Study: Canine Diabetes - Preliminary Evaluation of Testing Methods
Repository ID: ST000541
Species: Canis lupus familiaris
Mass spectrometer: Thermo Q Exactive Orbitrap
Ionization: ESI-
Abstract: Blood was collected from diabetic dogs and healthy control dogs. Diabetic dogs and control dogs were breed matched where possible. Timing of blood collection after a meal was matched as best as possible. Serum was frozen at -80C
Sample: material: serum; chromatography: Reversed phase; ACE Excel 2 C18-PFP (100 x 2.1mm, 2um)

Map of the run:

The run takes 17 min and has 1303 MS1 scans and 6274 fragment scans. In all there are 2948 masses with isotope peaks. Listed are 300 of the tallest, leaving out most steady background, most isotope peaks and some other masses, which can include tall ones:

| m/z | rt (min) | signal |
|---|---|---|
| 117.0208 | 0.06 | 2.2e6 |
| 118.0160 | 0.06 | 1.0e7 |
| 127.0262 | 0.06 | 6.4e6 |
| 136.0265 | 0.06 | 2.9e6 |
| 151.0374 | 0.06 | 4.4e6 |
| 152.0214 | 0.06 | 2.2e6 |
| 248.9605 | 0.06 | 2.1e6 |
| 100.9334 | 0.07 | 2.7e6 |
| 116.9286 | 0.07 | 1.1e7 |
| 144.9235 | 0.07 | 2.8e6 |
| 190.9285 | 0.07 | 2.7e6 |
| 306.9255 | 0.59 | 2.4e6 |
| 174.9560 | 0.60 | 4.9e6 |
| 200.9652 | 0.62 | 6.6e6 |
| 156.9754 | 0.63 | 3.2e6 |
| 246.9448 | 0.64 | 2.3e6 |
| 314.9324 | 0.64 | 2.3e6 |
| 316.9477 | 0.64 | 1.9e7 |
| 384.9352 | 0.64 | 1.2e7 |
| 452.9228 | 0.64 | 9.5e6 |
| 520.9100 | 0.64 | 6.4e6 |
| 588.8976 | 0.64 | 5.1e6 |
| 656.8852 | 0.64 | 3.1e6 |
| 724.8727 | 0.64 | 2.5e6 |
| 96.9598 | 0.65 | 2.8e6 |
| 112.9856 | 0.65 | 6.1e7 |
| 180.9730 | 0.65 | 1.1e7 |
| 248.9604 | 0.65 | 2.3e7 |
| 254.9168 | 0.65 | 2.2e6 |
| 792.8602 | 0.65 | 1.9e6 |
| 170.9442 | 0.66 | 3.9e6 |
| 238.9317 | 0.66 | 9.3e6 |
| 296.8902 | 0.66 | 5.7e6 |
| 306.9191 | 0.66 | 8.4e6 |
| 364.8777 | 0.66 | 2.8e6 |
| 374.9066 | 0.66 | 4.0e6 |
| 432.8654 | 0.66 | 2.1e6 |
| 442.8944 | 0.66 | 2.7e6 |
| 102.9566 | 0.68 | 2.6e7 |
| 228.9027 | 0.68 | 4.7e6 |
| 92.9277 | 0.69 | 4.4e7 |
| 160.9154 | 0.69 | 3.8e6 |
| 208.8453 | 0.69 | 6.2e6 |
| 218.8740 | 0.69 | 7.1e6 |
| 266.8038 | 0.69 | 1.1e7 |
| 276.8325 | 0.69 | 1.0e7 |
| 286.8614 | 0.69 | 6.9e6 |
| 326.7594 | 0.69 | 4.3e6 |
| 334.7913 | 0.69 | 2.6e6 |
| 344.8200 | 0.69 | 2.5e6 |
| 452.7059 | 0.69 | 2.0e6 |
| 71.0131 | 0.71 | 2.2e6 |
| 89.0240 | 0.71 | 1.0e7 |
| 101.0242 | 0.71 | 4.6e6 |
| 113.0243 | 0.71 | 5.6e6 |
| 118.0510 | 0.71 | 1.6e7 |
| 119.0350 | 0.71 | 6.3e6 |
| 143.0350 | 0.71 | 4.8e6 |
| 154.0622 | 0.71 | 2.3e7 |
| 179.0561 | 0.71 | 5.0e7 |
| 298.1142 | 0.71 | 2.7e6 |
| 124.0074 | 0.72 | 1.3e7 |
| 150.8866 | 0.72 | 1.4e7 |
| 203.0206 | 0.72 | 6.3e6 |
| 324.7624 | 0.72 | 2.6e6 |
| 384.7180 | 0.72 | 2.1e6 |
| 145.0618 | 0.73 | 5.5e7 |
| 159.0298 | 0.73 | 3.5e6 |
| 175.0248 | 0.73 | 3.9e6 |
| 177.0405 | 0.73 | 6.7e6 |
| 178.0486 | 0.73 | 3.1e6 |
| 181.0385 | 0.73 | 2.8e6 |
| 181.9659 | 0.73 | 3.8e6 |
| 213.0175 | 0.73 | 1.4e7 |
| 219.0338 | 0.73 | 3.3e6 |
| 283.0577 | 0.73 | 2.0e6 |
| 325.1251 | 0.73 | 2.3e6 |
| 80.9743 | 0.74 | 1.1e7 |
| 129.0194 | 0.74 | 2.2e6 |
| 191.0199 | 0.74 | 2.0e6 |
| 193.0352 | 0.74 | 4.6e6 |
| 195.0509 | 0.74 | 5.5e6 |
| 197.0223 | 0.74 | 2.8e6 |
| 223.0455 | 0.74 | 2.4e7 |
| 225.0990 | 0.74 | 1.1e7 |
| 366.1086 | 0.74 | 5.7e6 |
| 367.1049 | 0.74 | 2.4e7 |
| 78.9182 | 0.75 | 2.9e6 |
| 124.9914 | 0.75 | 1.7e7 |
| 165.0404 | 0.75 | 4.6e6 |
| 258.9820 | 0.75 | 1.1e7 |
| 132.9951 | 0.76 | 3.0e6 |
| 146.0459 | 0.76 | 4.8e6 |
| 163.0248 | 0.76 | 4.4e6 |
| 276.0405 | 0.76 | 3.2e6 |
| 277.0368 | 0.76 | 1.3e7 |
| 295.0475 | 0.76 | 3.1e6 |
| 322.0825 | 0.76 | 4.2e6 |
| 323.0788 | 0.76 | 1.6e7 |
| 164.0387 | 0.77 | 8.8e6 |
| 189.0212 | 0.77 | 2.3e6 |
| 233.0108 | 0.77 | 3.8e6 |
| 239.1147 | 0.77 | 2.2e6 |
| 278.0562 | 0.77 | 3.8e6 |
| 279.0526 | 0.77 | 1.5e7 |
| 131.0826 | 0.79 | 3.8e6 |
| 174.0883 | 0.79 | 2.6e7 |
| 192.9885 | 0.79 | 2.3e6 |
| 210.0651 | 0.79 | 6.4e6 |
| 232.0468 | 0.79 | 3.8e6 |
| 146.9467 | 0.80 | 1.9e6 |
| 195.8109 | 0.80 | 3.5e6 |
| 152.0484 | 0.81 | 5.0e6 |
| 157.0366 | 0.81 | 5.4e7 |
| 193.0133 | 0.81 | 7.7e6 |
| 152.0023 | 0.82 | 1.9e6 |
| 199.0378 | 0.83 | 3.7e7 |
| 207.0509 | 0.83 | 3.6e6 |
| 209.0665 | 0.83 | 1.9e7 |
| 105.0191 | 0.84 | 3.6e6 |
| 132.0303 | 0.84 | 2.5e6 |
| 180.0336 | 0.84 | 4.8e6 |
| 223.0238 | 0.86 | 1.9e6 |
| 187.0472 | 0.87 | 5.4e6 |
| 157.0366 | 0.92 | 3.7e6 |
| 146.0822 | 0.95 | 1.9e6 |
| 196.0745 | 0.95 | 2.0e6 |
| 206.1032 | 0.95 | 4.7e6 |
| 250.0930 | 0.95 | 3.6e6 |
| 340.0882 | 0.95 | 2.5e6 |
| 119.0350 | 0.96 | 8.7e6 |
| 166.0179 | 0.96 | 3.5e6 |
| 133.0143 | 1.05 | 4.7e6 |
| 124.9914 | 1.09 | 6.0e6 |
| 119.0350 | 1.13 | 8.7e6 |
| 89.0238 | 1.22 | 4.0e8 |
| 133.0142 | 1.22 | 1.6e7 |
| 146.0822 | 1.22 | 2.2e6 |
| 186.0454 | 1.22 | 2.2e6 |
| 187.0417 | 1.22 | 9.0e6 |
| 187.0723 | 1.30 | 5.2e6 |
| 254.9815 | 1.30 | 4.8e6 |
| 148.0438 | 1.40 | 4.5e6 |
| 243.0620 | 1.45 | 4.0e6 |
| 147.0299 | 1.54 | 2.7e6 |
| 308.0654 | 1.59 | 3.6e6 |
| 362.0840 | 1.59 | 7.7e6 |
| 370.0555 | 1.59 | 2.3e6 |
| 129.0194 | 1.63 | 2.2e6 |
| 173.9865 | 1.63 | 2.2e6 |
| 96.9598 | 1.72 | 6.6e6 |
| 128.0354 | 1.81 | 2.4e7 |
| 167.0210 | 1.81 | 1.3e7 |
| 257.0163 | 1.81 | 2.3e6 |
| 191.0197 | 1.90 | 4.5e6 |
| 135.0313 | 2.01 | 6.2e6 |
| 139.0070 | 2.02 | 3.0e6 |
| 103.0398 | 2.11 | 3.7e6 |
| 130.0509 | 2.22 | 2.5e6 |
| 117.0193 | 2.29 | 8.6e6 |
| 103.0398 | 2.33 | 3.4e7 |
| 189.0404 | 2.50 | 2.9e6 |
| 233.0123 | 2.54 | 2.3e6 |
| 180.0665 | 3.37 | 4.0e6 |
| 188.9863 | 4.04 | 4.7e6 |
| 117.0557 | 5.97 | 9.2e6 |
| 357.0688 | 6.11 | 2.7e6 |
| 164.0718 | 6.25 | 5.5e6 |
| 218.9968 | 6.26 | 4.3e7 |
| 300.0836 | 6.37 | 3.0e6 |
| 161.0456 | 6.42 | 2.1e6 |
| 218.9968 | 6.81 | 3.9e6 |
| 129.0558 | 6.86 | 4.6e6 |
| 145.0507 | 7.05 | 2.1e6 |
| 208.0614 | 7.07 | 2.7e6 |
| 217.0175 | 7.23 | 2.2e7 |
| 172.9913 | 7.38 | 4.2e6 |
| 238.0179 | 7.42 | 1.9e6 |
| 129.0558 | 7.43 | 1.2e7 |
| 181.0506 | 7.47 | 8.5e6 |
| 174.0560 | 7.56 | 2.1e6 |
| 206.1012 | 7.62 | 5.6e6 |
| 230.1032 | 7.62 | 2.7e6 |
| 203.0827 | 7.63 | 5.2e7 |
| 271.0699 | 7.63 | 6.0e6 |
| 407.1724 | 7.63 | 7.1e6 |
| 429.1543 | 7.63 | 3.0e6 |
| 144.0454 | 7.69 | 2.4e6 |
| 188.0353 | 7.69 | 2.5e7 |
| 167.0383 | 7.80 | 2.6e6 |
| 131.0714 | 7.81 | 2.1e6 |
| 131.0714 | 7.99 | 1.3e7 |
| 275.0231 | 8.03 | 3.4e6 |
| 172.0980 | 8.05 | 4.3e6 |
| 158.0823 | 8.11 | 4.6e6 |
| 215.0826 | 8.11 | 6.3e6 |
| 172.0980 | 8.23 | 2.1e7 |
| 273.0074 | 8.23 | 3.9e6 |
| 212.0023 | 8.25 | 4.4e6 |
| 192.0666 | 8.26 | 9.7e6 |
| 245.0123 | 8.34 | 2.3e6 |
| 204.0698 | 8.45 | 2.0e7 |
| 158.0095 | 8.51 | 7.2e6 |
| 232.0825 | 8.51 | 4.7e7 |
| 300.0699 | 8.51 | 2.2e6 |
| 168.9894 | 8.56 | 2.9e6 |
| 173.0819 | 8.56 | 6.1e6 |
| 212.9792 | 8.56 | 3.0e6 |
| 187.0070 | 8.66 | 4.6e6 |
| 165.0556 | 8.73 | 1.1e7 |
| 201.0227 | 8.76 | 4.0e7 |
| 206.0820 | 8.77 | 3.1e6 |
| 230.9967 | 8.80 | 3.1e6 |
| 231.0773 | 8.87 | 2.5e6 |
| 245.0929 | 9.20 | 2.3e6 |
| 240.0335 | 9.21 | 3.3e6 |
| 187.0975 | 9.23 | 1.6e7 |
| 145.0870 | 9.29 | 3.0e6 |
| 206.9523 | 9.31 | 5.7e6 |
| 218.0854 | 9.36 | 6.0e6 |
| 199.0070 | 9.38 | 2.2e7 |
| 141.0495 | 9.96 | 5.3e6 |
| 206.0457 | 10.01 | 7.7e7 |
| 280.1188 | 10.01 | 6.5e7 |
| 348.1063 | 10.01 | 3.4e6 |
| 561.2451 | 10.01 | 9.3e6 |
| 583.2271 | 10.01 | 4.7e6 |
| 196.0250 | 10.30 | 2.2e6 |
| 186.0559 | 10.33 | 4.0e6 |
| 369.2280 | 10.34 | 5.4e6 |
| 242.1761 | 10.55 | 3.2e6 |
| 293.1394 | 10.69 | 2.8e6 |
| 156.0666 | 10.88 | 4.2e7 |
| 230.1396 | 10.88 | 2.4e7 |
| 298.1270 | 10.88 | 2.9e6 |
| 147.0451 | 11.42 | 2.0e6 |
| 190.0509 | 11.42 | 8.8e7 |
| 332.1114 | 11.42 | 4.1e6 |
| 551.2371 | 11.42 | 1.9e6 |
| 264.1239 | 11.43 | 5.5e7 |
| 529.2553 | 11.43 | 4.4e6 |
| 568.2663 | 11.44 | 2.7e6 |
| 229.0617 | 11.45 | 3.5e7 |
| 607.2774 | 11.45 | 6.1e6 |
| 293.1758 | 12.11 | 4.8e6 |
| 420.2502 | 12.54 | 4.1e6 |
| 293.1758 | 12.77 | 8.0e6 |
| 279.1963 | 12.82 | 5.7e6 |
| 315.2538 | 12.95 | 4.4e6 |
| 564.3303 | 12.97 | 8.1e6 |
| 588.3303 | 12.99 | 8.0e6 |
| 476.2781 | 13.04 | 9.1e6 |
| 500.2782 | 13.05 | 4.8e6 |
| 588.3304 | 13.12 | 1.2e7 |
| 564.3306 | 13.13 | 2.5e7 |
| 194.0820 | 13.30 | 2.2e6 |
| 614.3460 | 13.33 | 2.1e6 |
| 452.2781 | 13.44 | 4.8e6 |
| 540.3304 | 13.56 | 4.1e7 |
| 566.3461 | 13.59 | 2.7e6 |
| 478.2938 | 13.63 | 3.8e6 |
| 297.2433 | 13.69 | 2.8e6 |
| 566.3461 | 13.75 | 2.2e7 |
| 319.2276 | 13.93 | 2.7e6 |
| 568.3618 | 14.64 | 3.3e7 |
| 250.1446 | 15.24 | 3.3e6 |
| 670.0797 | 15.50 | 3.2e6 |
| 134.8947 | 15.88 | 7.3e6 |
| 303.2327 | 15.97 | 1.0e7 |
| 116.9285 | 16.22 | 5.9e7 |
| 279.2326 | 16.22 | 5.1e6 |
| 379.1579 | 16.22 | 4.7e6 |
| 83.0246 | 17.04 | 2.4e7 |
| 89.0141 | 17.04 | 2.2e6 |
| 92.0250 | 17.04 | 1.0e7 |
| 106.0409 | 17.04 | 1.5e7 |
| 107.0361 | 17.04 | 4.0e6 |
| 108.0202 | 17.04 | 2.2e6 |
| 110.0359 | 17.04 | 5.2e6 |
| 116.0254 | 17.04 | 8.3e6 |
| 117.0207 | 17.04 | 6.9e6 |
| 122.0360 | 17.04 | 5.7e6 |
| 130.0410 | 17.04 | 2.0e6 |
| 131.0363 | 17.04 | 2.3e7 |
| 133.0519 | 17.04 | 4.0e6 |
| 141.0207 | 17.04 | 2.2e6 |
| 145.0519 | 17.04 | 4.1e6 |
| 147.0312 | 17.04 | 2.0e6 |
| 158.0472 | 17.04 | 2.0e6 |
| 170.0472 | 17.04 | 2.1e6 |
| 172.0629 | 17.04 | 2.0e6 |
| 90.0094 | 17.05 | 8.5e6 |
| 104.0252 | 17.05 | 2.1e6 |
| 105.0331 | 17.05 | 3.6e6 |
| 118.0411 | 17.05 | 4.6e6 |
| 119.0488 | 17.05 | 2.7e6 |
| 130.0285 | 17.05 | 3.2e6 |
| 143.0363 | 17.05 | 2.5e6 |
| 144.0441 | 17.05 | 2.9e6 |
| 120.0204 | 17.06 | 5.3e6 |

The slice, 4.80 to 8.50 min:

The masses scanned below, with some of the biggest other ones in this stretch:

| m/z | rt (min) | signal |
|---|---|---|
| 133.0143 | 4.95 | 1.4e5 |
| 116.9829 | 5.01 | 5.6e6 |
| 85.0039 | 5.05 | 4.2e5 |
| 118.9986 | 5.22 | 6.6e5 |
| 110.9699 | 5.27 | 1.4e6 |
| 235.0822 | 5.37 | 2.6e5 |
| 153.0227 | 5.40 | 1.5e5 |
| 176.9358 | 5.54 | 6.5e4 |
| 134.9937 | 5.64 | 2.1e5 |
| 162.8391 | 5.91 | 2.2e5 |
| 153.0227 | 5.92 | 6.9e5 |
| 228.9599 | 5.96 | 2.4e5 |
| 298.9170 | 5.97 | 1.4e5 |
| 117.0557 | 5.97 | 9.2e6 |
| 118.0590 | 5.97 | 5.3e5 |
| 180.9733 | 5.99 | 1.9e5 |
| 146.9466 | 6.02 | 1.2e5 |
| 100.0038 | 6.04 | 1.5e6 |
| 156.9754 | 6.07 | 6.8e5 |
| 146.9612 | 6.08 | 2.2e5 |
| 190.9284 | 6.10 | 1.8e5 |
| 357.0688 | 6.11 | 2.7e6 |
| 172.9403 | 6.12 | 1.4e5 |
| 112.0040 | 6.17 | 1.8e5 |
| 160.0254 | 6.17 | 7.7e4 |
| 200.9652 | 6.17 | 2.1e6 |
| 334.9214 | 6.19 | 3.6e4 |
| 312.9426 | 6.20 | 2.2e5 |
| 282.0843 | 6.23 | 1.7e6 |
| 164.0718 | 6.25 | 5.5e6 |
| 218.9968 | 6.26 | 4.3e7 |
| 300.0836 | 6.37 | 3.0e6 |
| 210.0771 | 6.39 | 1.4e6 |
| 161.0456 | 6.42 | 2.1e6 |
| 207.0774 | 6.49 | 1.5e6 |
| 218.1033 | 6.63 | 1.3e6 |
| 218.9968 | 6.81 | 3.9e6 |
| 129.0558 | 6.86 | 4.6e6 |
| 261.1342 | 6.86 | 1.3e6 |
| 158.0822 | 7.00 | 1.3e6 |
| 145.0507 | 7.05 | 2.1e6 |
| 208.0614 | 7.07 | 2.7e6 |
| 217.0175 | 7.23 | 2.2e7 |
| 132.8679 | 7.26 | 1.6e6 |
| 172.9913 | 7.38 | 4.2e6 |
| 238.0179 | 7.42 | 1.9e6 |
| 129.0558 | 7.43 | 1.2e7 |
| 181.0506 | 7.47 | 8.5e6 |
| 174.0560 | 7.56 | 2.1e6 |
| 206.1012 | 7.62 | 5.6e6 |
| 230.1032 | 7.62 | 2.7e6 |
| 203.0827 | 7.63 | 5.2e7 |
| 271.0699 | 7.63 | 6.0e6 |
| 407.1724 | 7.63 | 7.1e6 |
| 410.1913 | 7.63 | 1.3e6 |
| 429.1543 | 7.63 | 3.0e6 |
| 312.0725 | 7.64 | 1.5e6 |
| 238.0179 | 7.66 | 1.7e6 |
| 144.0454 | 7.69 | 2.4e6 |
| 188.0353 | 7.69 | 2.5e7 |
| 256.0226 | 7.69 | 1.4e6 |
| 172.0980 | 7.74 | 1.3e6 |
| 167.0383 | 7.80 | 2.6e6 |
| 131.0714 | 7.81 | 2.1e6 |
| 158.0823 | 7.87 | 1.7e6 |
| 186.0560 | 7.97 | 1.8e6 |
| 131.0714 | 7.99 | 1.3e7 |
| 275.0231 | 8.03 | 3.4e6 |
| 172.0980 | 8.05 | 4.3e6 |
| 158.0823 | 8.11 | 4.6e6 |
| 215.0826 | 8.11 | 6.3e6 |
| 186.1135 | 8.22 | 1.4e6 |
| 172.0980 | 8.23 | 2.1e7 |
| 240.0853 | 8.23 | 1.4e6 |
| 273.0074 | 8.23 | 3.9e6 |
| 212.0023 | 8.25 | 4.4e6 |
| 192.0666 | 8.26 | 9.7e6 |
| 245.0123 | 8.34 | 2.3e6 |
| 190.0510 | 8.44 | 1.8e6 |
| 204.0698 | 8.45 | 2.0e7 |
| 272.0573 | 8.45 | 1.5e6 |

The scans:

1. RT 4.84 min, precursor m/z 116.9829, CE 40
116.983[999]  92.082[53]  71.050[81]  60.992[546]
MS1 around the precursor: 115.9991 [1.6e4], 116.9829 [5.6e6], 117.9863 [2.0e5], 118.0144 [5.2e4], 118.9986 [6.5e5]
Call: Ion formula C3HO5-; adduct and structure open. Estimated probability 1.00.
Assigned peaks: 60.992: CHO3- | 116.983: precursor

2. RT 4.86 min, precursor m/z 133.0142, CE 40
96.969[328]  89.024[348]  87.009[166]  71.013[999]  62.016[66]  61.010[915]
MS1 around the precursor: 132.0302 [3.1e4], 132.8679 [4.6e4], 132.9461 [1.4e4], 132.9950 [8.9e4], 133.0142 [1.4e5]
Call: Ion formula C4H5O5-; adduct and structure open. Estimated probability 1.00.
Assigned peaks: 71.013: C3H3O2- | 87.009: C3H3O3- | 89.024: C3H5O3-

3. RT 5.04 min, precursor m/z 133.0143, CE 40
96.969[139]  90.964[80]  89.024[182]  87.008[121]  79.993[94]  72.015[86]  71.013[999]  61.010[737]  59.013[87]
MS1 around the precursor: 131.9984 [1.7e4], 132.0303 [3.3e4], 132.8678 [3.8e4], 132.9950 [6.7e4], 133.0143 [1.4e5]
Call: Ion formula C4H5O5-; adduct and structure open. Estimated probability 1.00.
Assigned peaks: 59.013: C2H3O2- | 71.013: C3H3O2- | 87.008: C3H3O3- | 89.024: C3H5O3-

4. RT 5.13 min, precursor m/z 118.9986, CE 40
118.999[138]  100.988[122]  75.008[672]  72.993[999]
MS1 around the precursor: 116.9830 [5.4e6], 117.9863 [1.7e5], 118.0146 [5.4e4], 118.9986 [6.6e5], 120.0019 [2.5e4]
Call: Ion formula C3H3O5-; adduct and structure open. Estimated probability 1.00.
Assigned peaks: 72.993: C2HO3- | 75.008: C2H3O3- | 100.988: C3HO4- | 118.999: precursor

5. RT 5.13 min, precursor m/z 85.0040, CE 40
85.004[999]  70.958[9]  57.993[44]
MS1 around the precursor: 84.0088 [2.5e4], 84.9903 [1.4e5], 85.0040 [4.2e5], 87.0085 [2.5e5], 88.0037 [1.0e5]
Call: Ion C2HN2O2-, likely [M-H]- of C2H2N2O2; structure open. Estimated probability 0.99.
Assigned peaks: 57.993: CNO2- | 85.004: precursor
Chance of each structure for C2H2N2O2 [M-H]-: 0.04 1-cyano-N-hydroxyformamide, N#CC(=O)NO | 0.03 1,2,4-oxadiazol-3-one, O=c1nco[nH]1 | 0.03 1,2,5-oxadiazol-3-one, Oc1cnon1 (in silico) | 0.90 not listed

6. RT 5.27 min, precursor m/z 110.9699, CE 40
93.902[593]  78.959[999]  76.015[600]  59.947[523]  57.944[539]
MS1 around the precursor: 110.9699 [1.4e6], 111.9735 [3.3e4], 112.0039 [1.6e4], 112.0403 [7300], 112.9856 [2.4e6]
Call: Reads as inorganic or metal-containing ion. Estimated probability 0.65.

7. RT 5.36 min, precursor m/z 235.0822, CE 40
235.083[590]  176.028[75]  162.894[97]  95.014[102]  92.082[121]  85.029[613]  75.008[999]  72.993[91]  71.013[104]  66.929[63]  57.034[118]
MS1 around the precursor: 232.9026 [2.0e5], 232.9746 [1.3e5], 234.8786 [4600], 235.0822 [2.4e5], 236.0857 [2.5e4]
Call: Ion C9H15O7-, likely [M-H]- of C9H16O7; structure open. Estimated probability 0.98. Likely class: Organooxygen compounds.
Assigned peaks: 57.034: C3H5O- | 71.013: C3H3O2- | 72.993: C2HO3- | 75.008: C2H3O3- | 85.029: C4H5O2- | 95.014: C5H3O2- | 235.083: precursor

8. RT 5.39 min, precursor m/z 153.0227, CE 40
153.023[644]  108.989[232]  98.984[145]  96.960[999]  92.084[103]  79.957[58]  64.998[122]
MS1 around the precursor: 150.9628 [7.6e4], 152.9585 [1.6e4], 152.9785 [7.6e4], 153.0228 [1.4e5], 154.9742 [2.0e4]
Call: Ion C4H9O4S-, likely [M-H]- of C4H10O4S; structure open. Estimated probability 0.99.
Assigned peaks: 96.960: HO4S- | 153.023: precursor
Chance of each structure for C4H10O4S [M-H]-: 0.29 Butyl hydrogen sulfate, CCCCOS(=O)(=O)O | 0.05 2-methylpropyl hydrogen sulfate, CC(C)COS(=O)(=O)O | 0.66 not listed

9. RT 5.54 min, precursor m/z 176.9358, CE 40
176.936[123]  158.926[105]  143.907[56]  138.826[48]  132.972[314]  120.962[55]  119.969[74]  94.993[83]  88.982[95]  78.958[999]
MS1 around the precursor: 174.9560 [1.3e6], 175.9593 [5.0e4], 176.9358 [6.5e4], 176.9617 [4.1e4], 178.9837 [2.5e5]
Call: Reads as inorganic or metal-containing ion. Estimated probability 0.65.

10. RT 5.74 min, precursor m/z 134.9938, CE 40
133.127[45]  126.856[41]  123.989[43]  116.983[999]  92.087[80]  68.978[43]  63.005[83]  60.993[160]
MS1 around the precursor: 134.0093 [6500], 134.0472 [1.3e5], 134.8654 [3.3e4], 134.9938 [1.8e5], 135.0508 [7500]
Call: Ion formula C3H3O6-; adduct and structure open. This ion alone may not settle the call. Estimated probability 0.91.
Assigned peaks: 60.993: CHO3- | 116.983: C3HO5-

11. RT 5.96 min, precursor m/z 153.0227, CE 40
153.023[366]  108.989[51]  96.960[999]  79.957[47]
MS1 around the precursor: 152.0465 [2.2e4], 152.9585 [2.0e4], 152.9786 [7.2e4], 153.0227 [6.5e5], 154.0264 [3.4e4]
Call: Ion C4H9O4S-, likely [M-H]- of C4H10O4S; structure open. Estimated probability 1.00.
Assigned peaks: 96.960: HO4S- | 153.023: precursor
Chance of each structure for C4H10O4S [M-H]-: 0.29 Butyl hydrogen sulfate, CCCCOS(=O)(=O)O | 0.05 2-methylpropyl hydrogen sulfate, CC(C)COS(=O)(=O)O | 0.66 not listed

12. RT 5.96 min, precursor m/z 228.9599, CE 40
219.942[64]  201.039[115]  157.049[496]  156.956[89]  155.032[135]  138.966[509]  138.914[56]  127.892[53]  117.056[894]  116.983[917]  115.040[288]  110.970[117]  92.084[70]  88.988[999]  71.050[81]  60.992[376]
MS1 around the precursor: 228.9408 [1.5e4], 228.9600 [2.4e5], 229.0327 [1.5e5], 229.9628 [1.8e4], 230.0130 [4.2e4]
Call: Reads as inorganic or metal-containing ion. This scan alone may not settle the call. Estimated probability 0.78.

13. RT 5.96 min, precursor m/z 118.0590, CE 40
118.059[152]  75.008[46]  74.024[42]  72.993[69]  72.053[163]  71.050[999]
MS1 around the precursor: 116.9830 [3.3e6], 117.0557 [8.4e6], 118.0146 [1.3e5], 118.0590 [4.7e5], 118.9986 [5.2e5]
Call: Ion formula C5H9O3-; adduct and structure open. What was isolated is the M+1 isotope of that ion. Estimated probability 0.98.

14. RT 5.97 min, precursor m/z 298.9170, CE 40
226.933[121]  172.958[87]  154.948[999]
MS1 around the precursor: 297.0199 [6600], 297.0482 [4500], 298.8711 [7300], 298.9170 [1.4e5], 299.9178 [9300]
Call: Reads as inorganic or metal-containing ion. Estimated probability 0.80.

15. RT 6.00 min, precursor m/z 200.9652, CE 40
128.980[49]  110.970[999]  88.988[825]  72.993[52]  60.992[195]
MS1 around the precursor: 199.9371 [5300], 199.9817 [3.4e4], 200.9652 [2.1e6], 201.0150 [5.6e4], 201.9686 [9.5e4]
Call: Reads as inorganic or metal-containing ion. Estimated probability 0.80.

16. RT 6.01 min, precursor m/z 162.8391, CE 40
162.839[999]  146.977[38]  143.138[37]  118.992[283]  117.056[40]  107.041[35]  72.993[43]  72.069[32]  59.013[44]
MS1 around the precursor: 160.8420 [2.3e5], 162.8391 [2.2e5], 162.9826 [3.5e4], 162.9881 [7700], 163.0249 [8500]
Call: Unassigned.

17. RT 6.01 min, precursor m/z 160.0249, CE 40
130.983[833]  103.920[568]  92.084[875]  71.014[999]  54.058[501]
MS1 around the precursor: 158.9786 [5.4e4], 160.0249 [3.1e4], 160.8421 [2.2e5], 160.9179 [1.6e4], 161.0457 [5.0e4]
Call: Tentative composition C5H6NO5-. Much of the strong signal is not assigned to this ion.

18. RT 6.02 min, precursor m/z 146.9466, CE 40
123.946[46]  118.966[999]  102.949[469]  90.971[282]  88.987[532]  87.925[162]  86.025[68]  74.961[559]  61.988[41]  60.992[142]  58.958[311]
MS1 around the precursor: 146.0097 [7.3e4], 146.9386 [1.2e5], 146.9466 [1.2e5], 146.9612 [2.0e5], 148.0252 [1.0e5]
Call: Reads as inorganic or metal-containing ion. Estimated probability 0.80. The spectrum may be mixed.

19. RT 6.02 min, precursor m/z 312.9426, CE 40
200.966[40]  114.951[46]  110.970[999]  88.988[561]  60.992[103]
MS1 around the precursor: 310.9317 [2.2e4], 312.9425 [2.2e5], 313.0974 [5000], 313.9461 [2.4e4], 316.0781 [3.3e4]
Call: Reads as inorganic or metal-containing ion. Estimated probability 0.80.

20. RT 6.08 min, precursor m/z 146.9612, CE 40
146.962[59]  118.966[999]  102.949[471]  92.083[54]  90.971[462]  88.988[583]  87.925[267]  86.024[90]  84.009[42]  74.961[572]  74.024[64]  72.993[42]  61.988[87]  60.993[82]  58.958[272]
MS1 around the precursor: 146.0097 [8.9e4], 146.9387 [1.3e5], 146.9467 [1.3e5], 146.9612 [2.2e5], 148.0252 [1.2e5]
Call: Reads as inorganic or metal-containing ion. Estimated probability 0.80. The spectrum may be mixed.

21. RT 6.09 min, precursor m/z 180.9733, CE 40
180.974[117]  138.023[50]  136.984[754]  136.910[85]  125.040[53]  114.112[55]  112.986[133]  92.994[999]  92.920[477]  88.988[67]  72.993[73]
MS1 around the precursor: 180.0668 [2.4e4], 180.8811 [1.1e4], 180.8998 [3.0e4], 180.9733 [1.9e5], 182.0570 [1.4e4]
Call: Reads as inorganic or metal-containing ion. Estimated probability 0.80.

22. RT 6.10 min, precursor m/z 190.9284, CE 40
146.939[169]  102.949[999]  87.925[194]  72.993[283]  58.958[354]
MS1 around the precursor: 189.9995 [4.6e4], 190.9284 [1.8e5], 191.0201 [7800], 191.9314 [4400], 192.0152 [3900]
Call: Reads as inorganic or metal-containing ion. Estimated probability 0.80.

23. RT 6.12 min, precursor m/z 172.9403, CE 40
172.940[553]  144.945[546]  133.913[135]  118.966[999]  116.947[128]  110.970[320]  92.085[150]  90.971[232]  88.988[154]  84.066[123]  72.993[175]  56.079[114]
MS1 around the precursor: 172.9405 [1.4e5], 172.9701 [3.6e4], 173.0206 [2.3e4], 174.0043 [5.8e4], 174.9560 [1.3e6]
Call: Reads as inorganic or metal-containing ion. Estimated probability 0.80.

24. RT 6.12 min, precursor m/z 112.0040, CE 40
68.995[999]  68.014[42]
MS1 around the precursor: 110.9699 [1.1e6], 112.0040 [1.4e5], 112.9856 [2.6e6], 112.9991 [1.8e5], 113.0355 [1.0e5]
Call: Ion C4H2NO3-, likely [M-H]- of C4H3NO3; structure open. Much of the strong signal is not assigned to this ion.

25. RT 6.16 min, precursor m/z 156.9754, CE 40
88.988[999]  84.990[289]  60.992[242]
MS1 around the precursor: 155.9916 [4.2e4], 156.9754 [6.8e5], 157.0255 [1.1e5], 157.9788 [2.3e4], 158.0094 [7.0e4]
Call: Probably not a sample metabolite as such: magnesium adduct ion, MgC5H2O3Na-. Estimated probability 0.51.

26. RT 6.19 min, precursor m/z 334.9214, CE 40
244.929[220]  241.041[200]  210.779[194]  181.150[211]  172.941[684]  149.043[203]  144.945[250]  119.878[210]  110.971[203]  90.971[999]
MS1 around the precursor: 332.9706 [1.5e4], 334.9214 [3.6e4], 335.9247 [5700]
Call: Reads as inorganic or metal-containing ion. Estimated probability 0.80.

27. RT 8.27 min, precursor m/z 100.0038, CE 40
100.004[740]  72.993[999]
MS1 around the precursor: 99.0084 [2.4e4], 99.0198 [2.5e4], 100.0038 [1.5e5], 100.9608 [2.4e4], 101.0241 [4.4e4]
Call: Ion C3H2NO3-, likely [M-H]- of C3H3NO3; structure open. This scan alone may not settle the call. Estimated probability 0.72.
Assigned peaks: 72.993: C2HO3- | 100.004: precursor
Chance of each structure for C3H3NO3 [M-H]-: 0.11 2-cyano-2-hydroxyacetic acid, N#CC(O)C(=O)O (in silico) | 0.03 4-hydroxy-2H-1,2-oxazol-5-one, O=c1o[nH]cc1O | 0.86 not listed

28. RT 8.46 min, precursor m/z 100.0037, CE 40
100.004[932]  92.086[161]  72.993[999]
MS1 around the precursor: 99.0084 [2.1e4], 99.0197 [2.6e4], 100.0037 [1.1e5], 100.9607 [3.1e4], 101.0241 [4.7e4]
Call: Ion C3H2NO3-, likely [M-H]- of C3H3NO3; structure open. This scan alone may not settle the call. Estimated probability 0.72.
Assigned peaks: 72.993: C2HO3- | 100.004: precursor
Chance of each structure for C3H3NO3 [M-H]-: 0.11 2-cyano-2-hydroxyacetic acid, N#CC(O)C(=O)O (in silico) | 0.03 4-hydroxy-2H-1,2-oxazol-5-one, O=c1o[nH]cc1O | 0.86 not listed

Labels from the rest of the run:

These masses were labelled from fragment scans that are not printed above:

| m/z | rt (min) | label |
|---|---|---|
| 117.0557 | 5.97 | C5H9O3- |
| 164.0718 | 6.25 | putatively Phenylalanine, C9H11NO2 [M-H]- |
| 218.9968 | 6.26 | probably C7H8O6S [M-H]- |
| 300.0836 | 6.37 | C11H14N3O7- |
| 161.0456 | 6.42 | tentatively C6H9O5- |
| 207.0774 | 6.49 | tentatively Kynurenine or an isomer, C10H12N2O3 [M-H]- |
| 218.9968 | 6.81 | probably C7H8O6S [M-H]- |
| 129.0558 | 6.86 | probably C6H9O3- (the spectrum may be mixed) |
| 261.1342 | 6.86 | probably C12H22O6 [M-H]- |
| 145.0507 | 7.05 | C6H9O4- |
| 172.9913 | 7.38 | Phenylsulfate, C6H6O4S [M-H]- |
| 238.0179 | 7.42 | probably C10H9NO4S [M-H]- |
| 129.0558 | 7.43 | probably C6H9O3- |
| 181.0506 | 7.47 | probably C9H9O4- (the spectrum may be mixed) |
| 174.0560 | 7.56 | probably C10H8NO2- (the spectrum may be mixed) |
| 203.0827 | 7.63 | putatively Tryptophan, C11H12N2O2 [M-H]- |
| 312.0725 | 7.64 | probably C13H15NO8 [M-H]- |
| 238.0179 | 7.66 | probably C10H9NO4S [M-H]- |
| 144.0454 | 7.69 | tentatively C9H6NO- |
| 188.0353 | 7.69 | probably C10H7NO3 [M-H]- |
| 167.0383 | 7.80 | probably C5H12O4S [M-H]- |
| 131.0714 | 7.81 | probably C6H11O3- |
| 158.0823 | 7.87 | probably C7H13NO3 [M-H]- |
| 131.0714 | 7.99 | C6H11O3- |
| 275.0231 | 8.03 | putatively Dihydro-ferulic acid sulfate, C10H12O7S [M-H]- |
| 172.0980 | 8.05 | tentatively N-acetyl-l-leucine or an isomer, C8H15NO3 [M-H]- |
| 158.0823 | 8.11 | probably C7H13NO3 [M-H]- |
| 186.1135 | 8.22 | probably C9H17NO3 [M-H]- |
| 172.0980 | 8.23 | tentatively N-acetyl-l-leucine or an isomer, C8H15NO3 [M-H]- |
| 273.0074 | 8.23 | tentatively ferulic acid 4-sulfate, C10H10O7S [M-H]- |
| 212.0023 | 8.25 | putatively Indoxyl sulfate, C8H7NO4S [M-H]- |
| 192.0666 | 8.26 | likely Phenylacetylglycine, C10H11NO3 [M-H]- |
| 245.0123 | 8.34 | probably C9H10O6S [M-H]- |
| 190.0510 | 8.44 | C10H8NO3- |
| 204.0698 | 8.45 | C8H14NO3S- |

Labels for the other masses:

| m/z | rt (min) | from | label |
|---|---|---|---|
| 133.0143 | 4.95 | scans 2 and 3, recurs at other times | C4H5O5- (perhaps background, or a peak's tail) |
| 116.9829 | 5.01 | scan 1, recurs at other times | C3HO5- (perhaps background, or a peak's tail) |
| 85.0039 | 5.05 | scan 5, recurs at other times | probably C2H2N2O2 [M-H]- (perhaps background, or a peak's tail) |
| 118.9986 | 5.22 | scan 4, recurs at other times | C3H3O5- (perhaps background, or a peak's tail) |
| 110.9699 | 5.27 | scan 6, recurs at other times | probably an inorganic or metal-containing ion (perhaps background, or a peak's tail) |
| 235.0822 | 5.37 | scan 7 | probably C9H16O7 [M-H]- |
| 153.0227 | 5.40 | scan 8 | probably C4H10O4S [M-H]- |
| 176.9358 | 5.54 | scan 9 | probably an inorganic or metal-containing ion |
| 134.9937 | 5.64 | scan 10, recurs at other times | probably C3H3O6- (perhaps background, or a peak's tail) |
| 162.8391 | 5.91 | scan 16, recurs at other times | unassigned (perhaps background, or a peak's tail) |
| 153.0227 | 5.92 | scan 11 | probably C4H10O4S [M-H]- |
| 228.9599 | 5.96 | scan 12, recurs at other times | probably an inorganic or metal-containing ion (perhaps background, or a peak's tail) |
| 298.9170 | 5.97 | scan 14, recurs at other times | probably an inorganic or metal-containing ion (perhaps background, or a peak's tail) |
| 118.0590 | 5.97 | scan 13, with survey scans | probably an isotope peak of 117.0557 |
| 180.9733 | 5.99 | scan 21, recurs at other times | probably an inorganic or metal-containing ion (perhaps background, or a peak's tail) |
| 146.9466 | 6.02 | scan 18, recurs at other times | probably an inorganic or metal-containing ion (perhaps background, or a peak's tail) |
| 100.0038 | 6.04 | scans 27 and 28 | probably C3H3NO3 [M-H]- |
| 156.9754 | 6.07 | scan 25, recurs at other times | probably a magnesium adduct ion (perhaps background, or a peak's tail) |
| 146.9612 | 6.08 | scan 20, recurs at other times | probably an inorganic or metal-containing ion (perhaps background, or a peak's tail) |
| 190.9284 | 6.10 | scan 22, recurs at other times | probably an inorganic or metal-containing ion (perhaps background, or a peak's tail) |
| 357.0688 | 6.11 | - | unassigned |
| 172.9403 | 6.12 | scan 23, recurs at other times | probably an inorganic or metal-containing ion (perhaps background, or a peak's tail) |
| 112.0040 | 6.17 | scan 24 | probably C4H3NO3 [M-H]- (the spectrum may be mixed) |
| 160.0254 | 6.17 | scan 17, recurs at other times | tentatively C5H6NO5- (the spectrum may be mixed) (perhaps background, or a peak's tail) |
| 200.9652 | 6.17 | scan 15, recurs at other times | probably an inorganic or metal-containing ion (perhaps background, or a peak's tail) |
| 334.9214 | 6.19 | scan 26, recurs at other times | probably an inorganic or metal-containing ion (perhaps background, or a peak's tail) |
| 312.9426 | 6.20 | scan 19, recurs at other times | probably an inorganic or metal-containing ion (perhaps background, or a peak's tail) |
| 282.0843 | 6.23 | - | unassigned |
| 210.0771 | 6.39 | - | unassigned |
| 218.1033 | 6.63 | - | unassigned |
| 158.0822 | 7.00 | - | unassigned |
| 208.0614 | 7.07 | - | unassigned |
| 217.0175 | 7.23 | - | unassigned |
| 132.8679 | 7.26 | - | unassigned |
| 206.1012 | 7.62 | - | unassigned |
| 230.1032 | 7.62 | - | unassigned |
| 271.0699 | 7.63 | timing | probably [M-H+HCOONa]- of the molecule that gives 203.0827 (putatively Tryptophan) |
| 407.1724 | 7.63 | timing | probably [2M-H]- of the molecule that gives 203.0827 (putatively Tryptophan) |
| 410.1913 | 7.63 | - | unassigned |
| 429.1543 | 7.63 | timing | probably [2M+Na-2H]- of the molecule that gives 203.0827 (putatively Tryptophan) |
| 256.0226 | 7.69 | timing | probably [M-H+HCOONa]- of the molecule that gives 188.0353 (C10H7NO3) |
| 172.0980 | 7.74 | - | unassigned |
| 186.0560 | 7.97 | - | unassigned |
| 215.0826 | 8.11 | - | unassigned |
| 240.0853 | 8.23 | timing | probably [M-H+HCOONa]- of the molecule that gives 172.0980 (tentatively N-acetyl-l-leucine or an isomer) |
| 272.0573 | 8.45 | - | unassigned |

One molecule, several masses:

- At 7.63 min, 4 masses probably come from one molecule, putatively Tryptophan (C11H12N2O2): 203.0827 [M-H]-, 271.0699 [M-H+HCOONa]-, 407.1724 [2M-H]- and 429.1543 [2M+Na-2H]-.
- At 7.69 min, 2 masses probably come from one molecule, C10H7NO3: 188.0353 [M-H]- and 256.0226 [M-H+HCOONa]-.
- At 8.23 min, 2 masses probably come from one molecule, tentatively N-acetyl-l-leucine or an isomer (C8H15NO3): 172.0980 [M-H]- and 240.0853 [M-H+HCOONa]-.